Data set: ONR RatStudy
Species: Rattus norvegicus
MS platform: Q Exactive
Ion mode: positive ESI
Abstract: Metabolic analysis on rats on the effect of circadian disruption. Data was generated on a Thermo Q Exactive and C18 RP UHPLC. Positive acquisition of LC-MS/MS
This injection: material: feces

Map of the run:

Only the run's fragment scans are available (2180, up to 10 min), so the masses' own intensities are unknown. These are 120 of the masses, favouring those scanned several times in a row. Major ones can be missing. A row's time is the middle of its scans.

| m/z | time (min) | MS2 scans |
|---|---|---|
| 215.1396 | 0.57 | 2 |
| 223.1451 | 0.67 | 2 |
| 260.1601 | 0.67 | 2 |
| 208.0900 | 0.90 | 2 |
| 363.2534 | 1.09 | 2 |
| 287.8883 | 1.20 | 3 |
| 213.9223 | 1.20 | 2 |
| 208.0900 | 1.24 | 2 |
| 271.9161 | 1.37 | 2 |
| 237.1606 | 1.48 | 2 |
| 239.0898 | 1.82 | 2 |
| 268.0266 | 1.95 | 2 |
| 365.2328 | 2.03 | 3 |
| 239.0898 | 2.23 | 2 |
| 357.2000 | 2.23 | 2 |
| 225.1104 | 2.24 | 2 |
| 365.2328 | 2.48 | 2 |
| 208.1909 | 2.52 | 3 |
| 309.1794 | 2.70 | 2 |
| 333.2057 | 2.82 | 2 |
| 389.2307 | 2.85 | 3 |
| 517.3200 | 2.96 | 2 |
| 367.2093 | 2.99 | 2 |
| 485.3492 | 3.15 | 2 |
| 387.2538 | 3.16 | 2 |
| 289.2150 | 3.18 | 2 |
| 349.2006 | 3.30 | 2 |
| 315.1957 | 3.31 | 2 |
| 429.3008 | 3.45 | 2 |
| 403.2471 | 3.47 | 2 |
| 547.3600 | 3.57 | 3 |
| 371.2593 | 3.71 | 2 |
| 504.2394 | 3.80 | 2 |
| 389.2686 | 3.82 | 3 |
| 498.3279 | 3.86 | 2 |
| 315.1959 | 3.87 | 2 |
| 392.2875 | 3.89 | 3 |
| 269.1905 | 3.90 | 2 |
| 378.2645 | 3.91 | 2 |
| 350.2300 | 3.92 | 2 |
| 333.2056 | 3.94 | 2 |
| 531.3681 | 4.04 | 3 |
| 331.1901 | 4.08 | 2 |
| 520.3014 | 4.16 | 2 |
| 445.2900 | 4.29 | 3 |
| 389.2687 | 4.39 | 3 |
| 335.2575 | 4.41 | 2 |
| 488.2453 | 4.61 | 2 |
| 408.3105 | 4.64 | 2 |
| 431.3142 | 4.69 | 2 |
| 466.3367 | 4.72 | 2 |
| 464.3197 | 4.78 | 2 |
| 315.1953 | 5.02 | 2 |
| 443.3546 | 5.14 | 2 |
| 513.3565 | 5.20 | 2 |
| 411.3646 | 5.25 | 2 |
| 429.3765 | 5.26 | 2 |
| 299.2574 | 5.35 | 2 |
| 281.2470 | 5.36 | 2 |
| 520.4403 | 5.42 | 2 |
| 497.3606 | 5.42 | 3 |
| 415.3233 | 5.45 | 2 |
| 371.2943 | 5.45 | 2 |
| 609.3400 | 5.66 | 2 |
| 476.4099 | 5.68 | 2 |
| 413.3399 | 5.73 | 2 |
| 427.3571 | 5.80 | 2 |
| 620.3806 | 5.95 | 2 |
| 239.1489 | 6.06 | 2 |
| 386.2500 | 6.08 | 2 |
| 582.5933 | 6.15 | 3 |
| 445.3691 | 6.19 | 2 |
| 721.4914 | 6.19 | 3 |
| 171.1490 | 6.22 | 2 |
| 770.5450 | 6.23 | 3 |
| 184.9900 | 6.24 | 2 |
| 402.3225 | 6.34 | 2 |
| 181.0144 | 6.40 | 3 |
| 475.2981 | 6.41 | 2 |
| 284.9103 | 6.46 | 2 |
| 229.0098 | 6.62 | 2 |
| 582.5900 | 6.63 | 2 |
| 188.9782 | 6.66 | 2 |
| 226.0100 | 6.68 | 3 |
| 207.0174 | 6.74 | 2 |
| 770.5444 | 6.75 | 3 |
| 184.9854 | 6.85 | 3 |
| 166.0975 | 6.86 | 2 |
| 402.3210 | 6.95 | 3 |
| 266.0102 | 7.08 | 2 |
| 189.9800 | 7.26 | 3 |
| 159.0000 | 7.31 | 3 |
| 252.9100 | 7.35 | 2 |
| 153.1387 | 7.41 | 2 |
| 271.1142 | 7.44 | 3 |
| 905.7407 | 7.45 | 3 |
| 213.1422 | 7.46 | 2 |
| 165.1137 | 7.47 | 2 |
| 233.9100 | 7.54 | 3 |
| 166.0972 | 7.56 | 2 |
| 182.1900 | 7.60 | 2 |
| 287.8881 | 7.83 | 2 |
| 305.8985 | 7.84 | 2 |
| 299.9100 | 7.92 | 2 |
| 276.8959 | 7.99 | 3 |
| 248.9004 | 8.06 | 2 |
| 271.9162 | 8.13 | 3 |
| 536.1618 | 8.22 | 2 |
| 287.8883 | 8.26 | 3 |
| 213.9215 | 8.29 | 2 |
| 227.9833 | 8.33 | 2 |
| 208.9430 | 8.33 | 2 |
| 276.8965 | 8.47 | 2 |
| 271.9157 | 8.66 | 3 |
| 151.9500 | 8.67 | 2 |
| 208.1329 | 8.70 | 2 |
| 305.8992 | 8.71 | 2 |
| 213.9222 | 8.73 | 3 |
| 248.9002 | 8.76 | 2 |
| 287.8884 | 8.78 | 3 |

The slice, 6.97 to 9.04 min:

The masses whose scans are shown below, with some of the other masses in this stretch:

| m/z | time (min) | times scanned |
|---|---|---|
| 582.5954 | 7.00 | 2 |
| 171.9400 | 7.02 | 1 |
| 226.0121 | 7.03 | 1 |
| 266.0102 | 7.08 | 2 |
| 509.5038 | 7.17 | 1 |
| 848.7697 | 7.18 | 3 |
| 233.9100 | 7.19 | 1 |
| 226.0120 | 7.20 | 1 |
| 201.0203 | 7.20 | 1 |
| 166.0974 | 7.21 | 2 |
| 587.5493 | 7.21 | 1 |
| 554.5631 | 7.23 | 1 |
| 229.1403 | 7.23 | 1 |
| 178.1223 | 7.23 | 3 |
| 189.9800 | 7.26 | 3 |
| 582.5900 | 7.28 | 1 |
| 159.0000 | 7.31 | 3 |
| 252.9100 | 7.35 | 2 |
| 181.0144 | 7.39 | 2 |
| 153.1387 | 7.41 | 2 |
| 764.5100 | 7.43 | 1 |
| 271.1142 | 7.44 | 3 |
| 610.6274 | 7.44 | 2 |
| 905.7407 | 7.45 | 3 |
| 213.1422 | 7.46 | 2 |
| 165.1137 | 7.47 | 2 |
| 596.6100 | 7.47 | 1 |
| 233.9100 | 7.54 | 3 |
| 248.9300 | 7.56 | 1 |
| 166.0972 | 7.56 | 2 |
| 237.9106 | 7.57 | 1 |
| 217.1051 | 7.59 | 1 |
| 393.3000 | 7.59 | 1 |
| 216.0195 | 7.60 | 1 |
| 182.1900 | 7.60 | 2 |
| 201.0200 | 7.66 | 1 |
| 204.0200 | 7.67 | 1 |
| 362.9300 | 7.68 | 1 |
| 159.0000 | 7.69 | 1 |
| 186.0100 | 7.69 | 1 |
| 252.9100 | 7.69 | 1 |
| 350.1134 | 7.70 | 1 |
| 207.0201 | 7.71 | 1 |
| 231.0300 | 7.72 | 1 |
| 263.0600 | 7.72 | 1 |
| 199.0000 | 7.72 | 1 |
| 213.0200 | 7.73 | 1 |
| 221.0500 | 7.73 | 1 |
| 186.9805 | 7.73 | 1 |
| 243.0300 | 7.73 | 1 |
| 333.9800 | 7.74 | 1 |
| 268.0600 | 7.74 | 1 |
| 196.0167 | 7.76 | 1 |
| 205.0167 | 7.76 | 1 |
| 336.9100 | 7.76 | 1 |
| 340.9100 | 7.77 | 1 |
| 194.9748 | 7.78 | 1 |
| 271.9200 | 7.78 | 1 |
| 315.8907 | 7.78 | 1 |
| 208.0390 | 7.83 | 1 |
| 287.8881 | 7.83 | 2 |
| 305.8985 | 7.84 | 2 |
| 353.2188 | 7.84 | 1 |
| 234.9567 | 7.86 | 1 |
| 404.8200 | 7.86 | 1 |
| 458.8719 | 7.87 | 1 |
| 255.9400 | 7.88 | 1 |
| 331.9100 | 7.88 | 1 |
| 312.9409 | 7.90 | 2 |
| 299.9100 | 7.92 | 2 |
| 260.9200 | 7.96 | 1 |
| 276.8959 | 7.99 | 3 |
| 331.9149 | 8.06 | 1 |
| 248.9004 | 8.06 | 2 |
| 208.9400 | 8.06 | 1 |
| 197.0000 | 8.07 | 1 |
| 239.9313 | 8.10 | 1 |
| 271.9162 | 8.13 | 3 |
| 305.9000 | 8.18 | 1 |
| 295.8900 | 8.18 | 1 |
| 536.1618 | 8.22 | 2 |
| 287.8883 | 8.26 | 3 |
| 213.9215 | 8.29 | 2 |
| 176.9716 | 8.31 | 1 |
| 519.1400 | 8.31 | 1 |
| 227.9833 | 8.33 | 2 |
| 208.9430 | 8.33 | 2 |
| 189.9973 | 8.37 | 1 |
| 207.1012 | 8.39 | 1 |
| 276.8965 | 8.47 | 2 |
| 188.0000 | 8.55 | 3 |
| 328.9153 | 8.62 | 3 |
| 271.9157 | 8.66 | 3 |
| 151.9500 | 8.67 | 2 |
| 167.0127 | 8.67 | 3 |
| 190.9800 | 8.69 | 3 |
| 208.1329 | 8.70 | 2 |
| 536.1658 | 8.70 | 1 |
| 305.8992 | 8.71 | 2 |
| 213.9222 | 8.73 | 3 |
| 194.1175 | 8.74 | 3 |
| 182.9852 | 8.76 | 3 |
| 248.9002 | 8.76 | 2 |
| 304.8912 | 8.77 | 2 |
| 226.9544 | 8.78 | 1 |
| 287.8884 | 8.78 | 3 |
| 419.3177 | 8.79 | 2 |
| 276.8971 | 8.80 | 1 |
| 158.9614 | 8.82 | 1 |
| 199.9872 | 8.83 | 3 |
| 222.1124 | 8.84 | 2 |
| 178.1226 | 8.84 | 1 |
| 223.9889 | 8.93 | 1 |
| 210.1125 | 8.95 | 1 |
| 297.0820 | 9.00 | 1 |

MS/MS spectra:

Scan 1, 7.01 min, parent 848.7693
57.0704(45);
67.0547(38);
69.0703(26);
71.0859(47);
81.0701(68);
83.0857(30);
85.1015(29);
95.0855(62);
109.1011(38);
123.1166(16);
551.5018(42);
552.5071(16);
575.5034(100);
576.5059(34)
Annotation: Level 3: TG 50:2 | C53H98O6 | [M+NH4]+. Only the total of carbons and double bonds is known.
Annotated peaks:
m/z 575.5034 C37H67O4+
m/z 551.5018 C35H67O4+
m/z 123.1166 C9H15+
m/z 109.1011 C8H13+
m/z 95.0855 C7H11+
m/z 85.1015 C6H13+
m/z 83.0857 C6H11+
m/z 81.0701 C6H9+
m/z 71.0859 C5H11+
m/z 69.0703 C5H9+
m/z 67.0547 C5H7+
m/z 57.0704 C4H9+

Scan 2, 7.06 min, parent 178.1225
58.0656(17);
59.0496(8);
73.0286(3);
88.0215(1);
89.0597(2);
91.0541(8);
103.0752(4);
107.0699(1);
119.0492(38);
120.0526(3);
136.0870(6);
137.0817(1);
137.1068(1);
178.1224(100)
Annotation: Composition C11H16NO+; not identified further. Estimated probability 1.00.
Possible structures for C11H16NO [M]+ (probability):
(3-formylphenyl)methyl-trimethylazanium, C[N+](C)(C)Cc1cccc(C=O)c1 (0.17)
(2-formylphenyl)methyl-trimethylazanium, C[N+](C)(C)Cc1ccccc1C=O (0.17)
trimethyl(phenacyl)azanium, C[N+](C)(C)CC(=O)c1ccccc1 (0.16)
(4-formylphenyl)methyl-trimethylazanium, C[N+](C)(C)Cc1ccc(C=O)cc1 (0.04)
something else (0.46)
Annotated peaks:
m/z 178.1224 C11H16NO+ precursor
m/z 119.0492 C8H7O+
m/z 91.0541 C7H7+
m/z 59.0496 C3H7O+
m/z 58.0656 C3H8N+

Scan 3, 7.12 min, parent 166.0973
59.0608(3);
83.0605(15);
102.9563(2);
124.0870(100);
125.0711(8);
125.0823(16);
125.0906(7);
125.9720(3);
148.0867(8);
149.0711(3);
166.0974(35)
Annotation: Likely formula C8H11N3O ([M+H]+, ion C8H12N3O+). Estimated probability 0.89.
Possible structures for C8H11N3O [M+H]+ (probability):
N-(2,5-dimethylpyrimidin-4-yl)acetamide, CC(=O)Nc1nc(C)ncc1C (in silico) (0.09)
CC(=O)Nc1cnc(C)nc1C (in silico) (0.04)
CC(=O)Nc1nc(C)cnc1C (in silico) (0.04)
something else (0.83)
Annotated peaks:
m/z 166.0974 C8H12N3O+ precursor
m/z 148.0867 C8H10N3+
m/z 125.0711 C6H9N2O+
m/z 124.0870 C6H10N3+
m/z 83.0605 C4H7N2+

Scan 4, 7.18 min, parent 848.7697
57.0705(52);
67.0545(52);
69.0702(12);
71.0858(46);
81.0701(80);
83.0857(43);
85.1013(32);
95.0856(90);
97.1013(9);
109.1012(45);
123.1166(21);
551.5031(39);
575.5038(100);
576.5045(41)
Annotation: Lipid: TG 50:2 (C53H98O6, [M+NH4]+).
Annotated peaks:
m/z 575.5038 C37H67O4+
m/z 551.5031 C35H67O4+
m/z 123.1166 C9H15+
m/z 109.1012 C8H13+
m/z 97.1013 C7H13+
m/z 95.0856 C7H11+
m/z 85.1013 C6H13+
m/z 83.0857 C6H11+
m/z 81.0701 C6H9+
m/z 71.0858 C5H11+
m/z 69.0702 C5H9+
m/z 67.0545 C5H7+
m/z 57.0705 C4H9+

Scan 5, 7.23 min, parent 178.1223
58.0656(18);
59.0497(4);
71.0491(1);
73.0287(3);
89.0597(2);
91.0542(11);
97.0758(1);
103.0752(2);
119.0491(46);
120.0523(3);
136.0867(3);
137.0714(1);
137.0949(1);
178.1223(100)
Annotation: Composition C11H16NO+; not identified further. Estimated probability 1.00.
Possible structures for C11H16NO [M]+ (probability):
(3-formylphenyl)methyl-trimethylazanium, C[N+](C)(C)Cc1cccc(C=O)c1 (0.17)
(2-formylphenyl)methyl-trimethylazanium, C[N+](C)(C)Cc1ccccc1C=O (0.17)
trimethyl(phenacyl)azanium, C[N+](C)(C)CC(=O)c1ccccc1 (0.16)
(4-formylphenyl)methyl-trimethylazanium, C[N+](C)(C)Cc1ccc(C=O)cc1 (0.04)
something else (0.46)
Annotated peaks:
m/z 178.1223 C11H16NO+ precursor
m/z 119.0491 C8H7O+
m/z 91.0542 C7H7+
m/z 59.0497 C3H7O+
m/z 58.0656 C3H8N+

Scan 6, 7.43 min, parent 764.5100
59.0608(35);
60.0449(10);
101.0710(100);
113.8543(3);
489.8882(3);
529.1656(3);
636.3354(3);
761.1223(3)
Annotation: Small ions: 101.0710 C4H9N2O+, 60.0449 C2H6NO+, 59.0608 C2H7N2+.

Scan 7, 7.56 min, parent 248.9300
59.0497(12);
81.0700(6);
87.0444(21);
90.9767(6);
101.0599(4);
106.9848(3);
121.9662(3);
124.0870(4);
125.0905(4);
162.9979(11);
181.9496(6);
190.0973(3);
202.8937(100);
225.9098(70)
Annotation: Likely inorganic or metal-containing ion. Estimated probability 0.80.

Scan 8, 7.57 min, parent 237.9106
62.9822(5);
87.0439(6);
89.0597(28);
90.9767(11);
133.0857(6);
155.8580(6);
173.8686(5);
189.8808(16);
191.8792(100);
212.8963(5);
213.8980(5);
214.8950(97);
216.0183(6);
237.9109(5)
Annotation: Likely inorganic or metal-containing ion. Estimated probability 0.80.

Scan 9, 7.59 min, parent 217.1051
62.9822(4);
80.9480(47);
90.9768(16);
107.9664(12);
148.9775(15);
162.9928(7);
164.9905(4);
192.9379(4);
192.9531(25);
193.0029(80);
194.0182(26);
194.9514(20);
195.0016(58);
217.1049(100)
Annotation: Likely inorganic or metal-containing ion. This scan alone may not settle the call. Estimated probability 0.69.

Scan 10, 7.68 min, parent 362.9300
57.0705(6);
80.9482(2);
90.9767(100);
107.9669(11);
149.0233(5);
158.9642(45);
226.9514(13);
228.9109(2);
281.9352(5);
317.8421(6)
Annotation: Likely salt cluster ion. Estimated probability 0.97.

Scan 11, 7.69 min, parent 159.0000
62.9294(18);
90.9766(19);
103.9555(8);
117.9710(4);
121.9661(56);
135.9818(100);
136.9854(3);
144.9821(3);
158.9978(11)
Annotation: Likely inorganic or metal-containing ion. Estimated probability 0.80.

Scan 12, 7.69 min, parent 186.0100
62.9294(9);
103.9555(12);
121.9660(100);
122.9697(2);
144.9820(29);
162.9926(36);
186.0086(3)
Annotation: Likely inorganic or metal-containing ion. Estimated probability 0.80.

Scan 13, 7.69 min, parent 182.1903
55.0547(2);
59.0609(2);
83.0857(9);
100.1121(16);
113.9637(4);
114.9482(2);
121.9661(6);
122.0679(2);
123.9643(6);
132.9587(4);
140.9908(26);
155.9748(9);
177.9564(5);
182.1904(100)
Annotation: Tentative composition C12H24N+.

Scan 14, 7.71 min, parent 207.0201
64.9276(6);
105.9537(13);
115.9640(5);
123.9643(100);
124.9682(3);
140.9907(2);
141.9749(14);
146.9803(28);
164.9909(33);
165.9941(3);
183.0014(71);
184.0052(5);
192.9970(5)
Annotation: Likely inorganic or metal-containing ion. This scan alone may not settle the call. Estimated probability 0.78.

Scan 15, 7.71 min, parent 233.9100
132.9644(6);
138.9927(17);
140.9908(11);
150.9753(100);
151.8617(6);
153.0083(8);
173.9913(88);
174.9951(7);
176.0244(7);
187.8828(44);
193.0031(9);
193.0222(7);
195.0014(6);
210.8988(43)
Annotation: Likely inorganic or metal-containing ion. This scan alone may not settle the call. Estimated probability 0.77.

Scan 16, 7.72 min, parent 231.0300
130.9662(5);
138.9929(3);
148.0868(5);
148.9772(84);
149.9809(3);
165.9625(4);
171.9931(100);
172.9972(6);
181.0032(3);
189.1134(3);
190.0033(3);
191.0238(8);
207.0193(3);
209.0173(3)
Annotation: Probably not a sample metabolite as such: iron adduct ion, FeC6H13N3O3+. Estimated probability 0.72.

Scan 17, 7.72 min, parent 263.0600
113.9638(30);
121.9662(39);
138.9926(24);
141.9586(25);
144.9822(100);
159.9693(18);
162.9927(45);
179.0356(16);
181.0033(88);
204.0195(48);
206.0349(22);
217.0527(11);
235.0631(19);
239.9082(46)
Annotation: Probably not a sample metabolite as such: iron adduct ion, FeC12H17NO2+. Estimated probability 0.78.

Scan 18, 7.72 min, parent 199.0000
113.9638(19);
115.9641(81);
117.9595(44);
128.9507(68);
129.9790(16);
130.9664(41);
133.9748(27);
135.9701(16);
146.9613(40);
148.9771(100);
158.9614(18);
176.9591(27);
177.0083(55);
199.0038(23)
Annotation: Likely inorganic or metal-containing ion. Estimated probability 0.80.

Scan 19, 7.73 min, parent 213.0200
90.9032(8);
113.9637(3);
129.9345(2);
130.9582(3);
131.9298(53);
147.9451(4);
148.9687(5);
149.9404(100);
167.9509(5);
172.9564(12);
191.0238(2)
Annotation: Likely inorganic or metal-containing ion. Estimated probability 0.80.

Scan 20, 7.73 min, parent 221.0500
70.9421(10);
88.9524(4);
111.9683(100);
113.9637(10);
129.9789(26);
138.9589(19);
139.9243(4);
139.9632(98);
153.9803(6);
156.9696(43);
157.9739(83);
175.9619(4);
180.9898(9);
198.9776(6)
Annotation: Likely inorganic or metal-containing ion. Estimated probability 0.80.

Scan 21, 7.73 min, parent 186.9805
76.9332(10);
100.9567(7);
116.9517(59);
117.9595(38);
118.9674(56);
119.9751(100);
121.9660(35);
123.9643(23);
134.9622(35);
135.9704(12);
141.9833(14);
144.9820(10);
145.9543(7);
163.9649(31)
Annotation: Likely inorganic or metal-containing ion. Estimated probability 0.80.

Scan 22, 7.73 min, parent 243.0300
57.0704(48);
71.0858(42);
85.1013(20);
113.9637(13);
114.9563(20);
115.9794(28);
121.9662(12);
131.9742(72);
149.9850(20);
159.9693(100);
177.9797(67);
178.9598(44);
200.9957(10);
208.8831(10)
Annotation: Likely inorganic or metal-containing ion. Estimated probability 0.80.

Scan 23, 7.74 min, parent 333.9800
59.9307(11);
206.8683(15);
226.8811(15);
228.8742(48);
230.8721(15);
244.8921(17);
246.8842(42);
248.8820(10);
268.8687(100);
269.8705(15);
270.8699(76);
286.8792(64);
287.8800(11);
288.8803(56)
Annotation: Likely inorganic or metal-containing ion. Estimated probability 0.80.

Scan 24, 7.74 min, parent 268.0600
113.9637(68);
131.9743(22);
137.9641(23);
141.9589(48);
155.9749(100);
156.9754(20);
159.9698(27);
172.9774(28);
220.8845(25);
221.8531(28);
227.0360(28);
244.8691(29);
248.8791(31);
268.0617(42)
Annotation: No confident match or formula.

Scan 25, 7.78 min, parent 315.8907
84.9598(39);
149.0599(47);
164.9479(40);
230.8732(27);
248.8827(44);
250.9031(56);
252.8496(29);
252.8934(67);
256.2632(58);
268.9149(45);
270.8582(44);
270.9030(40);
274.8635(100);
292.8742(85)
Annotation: Likely inorganic or metal-containing ion. Estimated probability 0.80.

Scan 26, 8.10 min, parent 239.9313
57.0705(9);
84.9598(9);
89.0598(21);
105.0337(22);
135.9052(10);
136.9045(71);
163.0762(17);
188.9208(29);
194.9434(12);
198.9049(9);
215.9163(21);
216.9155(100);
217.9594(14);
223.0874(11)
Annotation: Unknown.

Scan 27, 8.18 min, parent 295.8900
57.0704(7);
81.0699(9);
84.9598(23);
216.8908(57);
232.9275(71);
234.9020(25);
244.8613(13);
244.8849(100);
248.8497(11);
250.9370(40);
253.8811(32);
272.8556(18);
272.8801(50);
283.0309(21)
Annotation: Likely inorganic or metal-containing ion. Estimated probability 0.80.

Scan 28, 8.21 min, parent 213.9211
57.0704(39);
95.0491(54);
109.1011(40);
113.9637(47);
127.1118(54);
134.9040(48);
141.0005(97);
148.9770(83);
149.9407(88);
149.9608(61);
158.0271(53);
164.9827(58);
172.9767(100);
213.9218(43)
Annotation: Not annotated.

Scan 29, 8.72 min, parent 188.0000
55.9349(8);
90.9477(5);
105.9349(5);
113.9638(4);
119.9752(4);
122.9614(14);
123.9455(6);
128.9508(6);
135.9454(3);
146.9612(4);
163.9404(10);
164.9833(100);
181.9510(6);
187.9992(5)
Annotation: Likely inorganic or metal-containing ion. Estimated probability 0.80.

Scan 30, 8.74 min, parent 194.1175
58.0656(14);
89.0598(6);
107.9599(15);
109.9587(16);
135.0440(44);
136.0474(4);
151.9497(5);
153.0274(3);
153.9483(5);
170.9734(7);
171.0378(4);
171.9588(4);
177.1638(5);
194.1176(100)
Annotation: Likely formula C11H15NO2 ([M+H]+, ion C11H16NO2+). Estimated probability 0.89.
Annotated peaks:
m/z 194.1176 C11H16NO2+ precursor
m/z 135.0440 C8H7O2+
m/z 58.0656 C3H8N+

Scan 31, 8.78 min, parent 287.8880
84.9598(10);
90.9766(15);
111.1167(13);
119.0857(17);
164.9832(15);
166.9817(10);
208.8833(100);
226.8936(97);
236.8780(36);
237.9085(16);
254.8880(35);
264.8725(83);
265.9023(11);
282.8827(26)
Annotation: Likely inorganic or metal-containing ion. Estimated probability 0.80.

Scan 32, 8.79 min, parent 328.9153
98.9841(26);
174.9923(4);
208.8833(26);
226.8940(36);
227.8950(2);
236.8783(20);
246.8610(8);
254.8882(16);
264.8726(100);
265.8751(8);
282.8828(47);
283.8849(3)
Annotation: Likely inorganic or metal-containing ion. Estimated probability 0.80.

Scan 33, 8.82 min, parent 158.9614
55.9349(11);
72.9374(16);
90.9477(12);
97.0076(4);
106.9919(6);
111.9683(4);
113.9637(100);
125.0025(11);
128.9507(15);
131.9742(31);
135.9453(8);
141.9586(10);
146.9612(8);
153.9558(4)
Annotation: Likely salt cluster ion. Estimated probability 0.80.

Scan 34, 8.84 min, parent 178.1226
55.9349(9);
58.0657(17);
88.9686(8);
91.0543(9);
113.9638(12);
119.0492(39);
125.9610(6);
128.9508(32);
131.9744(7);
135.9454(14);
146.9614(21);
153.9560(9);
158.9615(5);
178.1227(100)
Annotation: Composition C11H16NO+; not identified further. This scan alone may not settle the call.

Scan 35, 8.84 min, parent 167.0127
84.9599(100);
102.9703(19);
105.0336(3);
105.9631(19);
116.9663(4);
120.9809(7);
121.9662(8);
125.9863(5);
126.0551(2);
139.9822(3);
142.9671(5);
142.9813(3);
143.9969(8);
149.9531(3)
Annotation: Likely inorganic or metal-containing ion. Estimated probability 0.80.

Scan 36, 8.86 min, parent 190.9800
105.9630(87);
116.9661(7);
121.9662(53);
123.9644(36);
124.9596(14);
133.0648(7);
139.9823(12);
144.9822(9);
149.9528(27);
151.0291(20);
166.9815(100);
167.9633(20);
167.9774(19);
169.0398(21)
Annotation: Likely inorganic or metal-containing ion. Estimated probability 0.80.

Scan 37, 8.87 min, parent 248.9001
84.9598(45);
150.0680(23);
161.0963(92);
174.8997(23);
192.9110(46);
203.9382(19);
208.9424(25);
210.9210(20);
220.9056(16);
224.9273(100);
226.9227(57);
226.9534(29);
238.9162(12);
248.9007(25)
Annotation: Likely inorganic or metal-containing ion. Estimated probability 0.80.

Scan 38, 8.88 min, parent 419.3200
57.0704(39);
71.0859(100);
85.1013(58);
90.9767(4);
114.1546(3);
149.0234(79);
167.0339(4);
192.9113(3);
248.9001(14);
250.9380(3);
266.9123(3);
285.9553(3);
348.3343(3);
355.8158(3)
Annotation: Ranked ion formulas (unconfirmed): C23H47O4S+, score 0.17. Small ions: 85.1013 C6H13+, 71.0859 C5H11+, 57.0704 C4H9+.

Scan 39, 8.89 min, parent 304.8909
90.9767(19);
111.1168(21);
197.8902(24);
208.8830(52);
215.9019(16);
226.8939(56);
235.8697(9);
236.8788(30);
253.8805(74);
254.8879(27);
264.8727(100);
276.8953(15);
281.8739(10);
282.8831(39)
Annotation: Likely inorganic or metal-containing ion. Estimated probability 0.80.

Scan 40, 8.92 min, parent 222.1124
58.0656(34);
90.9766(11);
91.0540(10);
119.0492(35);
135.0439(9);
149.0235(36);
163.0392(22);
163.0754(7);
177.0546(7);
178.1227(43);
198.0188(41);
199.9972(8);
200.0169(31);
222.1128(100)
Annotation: Likely formula C12H15NO3 ([M+H]+, ion C12H16NO3+). Estimated probability 0.81.
Annotated peaks:
m/z 222.1128 C12H16NO3+ precursor
m/z 178.1227 C11H16NO+
m/z 177.0546 C10H9O3+
m/z 163.0754 C10H11O2+
m/z 163.0392 C9H7O3+
m/z 149.0235 C8H5O3+
m/z 135.0439 C8H7O2+
m/z 119.0492 C8H7O+
m/z 91.0540 C7H7+
m/z 58.0656 C3H8N+

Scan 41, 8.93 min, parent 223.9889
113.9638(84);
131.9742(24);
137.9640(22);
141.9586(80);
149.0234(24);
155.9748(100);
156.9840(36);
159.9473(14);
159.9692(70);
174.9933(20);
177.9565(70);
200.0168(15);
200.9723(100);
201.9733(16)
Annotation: Likely inorganic or metal-containing ion. Estimated probability 0.80.

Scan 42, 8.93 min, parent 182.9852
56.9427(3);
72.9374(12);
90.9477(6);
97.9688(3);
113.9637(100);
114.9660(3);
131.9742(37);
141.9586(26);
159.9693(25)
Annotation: Likely inorganic or metal-containing ion. Estimated probability 0.80.

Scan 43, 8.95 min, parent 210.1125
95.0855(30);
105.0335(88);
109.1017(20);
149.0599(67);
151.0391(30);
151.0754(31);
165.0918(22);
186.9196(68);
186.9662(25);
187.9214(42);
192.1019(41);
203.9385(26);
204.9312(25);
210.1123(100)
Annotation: Likely formula C11H15NO3 ([M+H]+, ion C11H16NO3+). Estimated probability 0.82.
Annotated peaks:
m/z 210.1123 C11H16NO3+ precursor
m/z 192.1019 C11H14NO2+
m/z 165.0918 C10H13O2+
m/z 151.0754 C9H11O2+
m/z 151.0391 C8H7O3+
m/z 149.0599 C9H9O2+
m/z 109.1017 C8H13+
m/z 105.0335 C7H5O+
m/z 95.0855 C7H11+

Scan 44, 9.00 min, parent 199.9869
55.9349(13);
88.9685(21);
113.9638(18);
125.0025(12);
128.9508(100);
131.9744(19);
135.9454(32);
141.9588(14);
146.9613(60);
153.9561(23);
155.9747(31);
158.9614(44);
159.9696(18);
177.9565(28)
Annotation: Likely inorganic or metal-containing ion. Estimated probability 0.80.

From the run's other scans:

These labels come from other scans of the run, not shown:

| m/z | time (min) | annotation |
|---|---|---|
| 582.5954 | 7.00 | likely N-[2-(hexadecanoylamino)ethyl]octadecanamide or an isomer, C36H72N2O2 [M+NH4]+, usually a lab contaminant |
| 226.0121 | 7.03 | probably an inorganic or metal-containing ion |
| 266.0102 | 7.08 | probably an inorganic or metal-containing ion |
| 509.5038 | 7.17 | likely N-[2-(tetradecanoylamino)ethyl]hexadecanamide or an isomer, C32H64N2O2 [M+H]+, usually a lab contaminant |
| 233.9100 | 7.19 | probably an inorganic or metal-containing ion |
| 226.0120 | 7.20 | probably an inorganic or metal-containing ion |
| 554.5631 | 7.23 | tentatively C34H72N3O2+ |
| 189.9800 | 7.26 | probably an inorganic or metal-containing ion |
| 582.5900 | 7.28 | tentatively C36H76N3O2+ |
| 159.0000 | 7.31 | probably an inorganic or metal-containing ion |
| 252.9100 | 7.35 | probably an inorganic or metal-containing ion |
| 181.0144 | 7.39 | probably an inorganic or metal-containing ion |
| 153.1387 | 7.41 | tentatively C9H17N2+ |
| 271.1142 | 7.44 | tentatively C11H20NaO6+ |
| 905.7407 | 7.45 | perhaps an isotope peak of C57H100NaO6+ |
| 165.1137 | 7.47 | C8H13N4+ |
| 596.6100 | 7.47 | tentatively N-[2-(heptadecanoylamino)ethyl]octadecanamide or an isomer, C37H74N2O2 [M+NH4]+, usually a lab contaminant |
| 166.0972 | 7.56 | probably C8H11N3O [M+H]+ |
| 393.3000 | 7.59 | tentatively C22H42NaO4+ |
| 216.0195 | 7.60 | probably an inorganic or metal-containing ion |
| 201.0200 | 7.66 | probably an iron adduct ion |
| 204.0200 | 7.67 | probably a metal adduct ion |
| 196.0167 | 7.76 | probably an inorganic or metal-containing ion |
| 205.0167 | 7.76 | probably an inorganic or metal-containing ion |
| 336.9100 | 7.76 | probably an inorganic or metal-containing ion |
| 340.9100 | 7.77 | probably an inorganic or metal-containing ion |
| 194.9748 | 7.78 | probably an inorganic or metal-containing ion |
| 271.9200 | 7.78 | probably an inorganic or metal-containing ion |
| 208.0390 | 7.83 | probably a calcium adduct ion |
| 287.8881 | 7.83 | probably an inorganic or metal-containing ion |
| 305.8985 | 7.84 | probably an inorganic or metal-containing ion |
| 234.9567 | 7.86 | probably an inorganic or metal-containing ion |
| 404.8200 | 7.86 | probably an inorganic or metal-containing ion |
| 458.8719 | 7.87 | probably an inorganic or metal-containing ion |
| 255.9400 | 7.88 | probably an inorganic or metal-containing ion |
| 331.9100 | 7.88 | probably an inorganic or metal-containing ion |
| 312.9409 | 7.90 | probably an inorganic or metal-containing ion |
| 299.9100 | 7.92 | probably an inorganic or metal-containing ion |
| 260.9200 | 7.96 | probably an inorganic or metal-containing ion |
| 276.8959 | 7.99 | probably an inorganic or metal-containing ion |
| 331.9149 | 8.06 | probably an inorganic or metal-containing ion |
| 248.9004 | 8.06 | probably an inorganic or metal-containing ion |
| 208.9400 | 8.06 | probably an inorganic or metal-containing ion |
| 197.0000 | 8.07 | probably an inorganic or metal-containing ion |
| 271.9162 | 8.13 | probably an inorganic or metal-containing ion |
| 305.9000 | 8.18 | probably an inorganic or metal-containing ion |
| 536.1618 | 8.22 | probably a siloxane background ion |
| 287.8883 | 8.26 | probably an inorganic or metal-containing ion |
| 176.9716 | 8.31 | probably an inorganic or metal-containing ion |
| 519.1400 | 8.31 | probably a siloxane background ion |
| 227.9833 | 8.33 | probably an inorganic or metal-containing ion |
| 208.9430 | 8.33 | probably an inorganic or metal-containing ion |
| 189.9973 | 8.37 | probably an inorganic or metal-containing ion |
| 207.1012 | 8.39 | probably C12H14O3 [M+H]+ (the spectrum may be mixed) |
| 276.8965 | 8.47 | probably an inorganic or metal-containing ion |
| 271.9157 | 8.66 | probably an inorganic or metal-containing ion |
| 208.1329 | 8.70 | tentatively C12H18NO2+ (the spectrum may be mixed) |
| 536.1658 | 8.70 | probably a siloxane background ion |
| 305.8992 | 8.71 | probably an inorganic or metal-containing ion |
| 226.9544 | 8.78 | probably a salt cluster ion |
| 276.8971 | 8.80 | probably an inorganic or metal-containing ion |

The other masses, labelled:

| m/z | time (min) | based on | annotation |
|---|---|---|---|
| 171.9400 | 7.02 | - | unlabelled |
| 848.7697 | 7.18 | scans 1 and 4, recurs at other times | TG 50:2, C53H98O6 [M+NH4]+ (perhaps background, or a peak's tail) |
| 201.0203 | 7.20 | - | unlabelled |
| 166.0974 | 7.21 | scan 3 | probably C8H11N3O [M+H]+ |
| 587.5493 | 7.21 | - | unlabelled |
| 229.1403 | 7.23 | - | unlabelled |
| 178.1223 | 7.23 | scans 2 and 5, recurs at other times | C11H16NO+ (perhaps background, or a peak's tail) |
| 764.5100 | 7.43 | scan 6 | unlabelled |
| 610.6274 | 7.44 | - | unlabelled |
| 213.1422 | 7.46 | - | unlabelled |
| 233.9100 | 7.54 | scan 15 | probably an inorganic or metal-containing ion |
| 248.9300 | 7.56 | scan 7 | probably an inorganic or metal-containing ion |
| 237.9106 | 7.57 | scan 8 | probably an inorganic or metal-containing ion |
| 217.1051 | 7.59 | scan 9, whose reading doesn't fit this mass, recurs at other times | unlabelled (perhaps background, or a peak's tail) |
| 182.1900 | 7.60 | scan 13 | tentatively C12H24N+ |
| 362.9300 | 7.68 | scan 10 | probably a salt cluster ion |
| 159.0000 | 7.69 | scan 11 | probably an inorganic or metal-containing ion |
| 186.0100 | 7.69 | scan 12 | probably an inorganic or metal-containing ion |
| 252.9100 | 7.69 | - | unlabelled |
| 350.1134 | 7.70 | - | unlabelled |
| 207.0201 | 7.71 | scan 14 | probably an inorganic or metal-containing ion |
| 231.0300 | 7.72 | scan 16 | probably an iron adduct ion |
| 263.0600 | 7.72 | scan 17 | probably an iron adduct ion |
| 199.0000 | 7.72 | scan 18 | probably an inorganic or metal-containing ion |
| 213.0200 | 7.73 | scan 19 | probably an inorganic or metal-containing ion |
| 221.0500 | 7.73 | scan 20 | probably an inorganic or metal-containing ion |
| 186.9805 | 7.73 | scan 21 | probably an inorganic or metal-containing ion |
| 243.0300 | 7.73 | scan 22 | probably an inorganic or metal-containing ion |
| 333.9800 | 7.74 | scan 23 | probably an inorganic or metal-containing ion |
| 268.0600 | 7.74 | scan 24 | unlabelled |
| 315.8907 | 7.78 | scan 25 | probably an inorganic or metal-containing ion |
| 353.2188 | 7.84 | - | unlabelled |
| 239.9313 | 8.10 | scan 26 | unlabelled |
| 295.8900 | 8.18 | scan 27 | probably an inorganic or metal-containing ion |
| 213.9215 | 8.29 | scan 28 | unlabelled |
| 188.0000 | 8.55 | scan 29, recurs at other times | probably an inorganic or metal-containing ion (perhaps background, or a peak's tail) |
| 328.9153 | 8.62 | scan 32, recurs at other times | probably an inorganic or metal-containing ion (perhaps background, or a peak's tail) |
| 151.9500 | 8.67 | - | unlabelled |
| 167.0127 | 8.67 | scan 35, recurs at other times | probably an inorganic or metal-containing ion (perhaps background, or a peak's tail) |
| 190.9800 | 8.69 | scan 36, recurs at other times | probably an inorganic or metal-containing ion (perhaps background, or a peak's tail) |
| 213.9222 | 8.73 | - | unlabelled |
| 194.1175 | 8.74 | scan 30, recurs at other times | probably C11H15NO2 [M+H]+ (perhaps background, or a peak's tail) |
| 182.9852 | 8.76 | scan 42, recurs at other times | probably an inorganic or metal-containing ion (perhaps background, or a peak's tail) |
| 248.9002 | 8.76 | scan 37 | probably an inorganic or metal-containing ion |
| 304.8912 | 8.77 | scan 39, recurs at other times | probably an inorganic or metal-containing ion (perhaps background, or a peak's tail) |
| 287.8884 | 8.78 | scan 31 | probably an inorganic or metal-containing ion |
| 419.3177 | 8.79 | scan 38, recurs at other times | unlabelled (perhaps background, or a peak's tail) |
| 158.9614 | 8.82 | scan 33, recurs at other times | probably a salt cluster ion (perhaps background, or a peak's tail) |
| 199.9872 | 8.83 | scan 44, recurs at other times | probably an inorganic or metal-containing ion (perhaps background, or a peak's tail) |
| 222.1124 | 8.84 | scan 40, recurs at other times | probably C12H15NO3 [M+H]+ (perhaps background, or a peak's tail) |
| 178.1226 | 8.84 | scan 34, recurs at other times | probably C11H16NO+ (perhaps background, or a peak's tail) |
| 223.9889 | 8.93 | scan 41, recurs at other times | probably an inorganic or metal-containing ion (perhaps background, or a peak's tail) |
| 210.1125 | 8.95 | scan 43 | probably C11H15NO3 [M+H]+ |
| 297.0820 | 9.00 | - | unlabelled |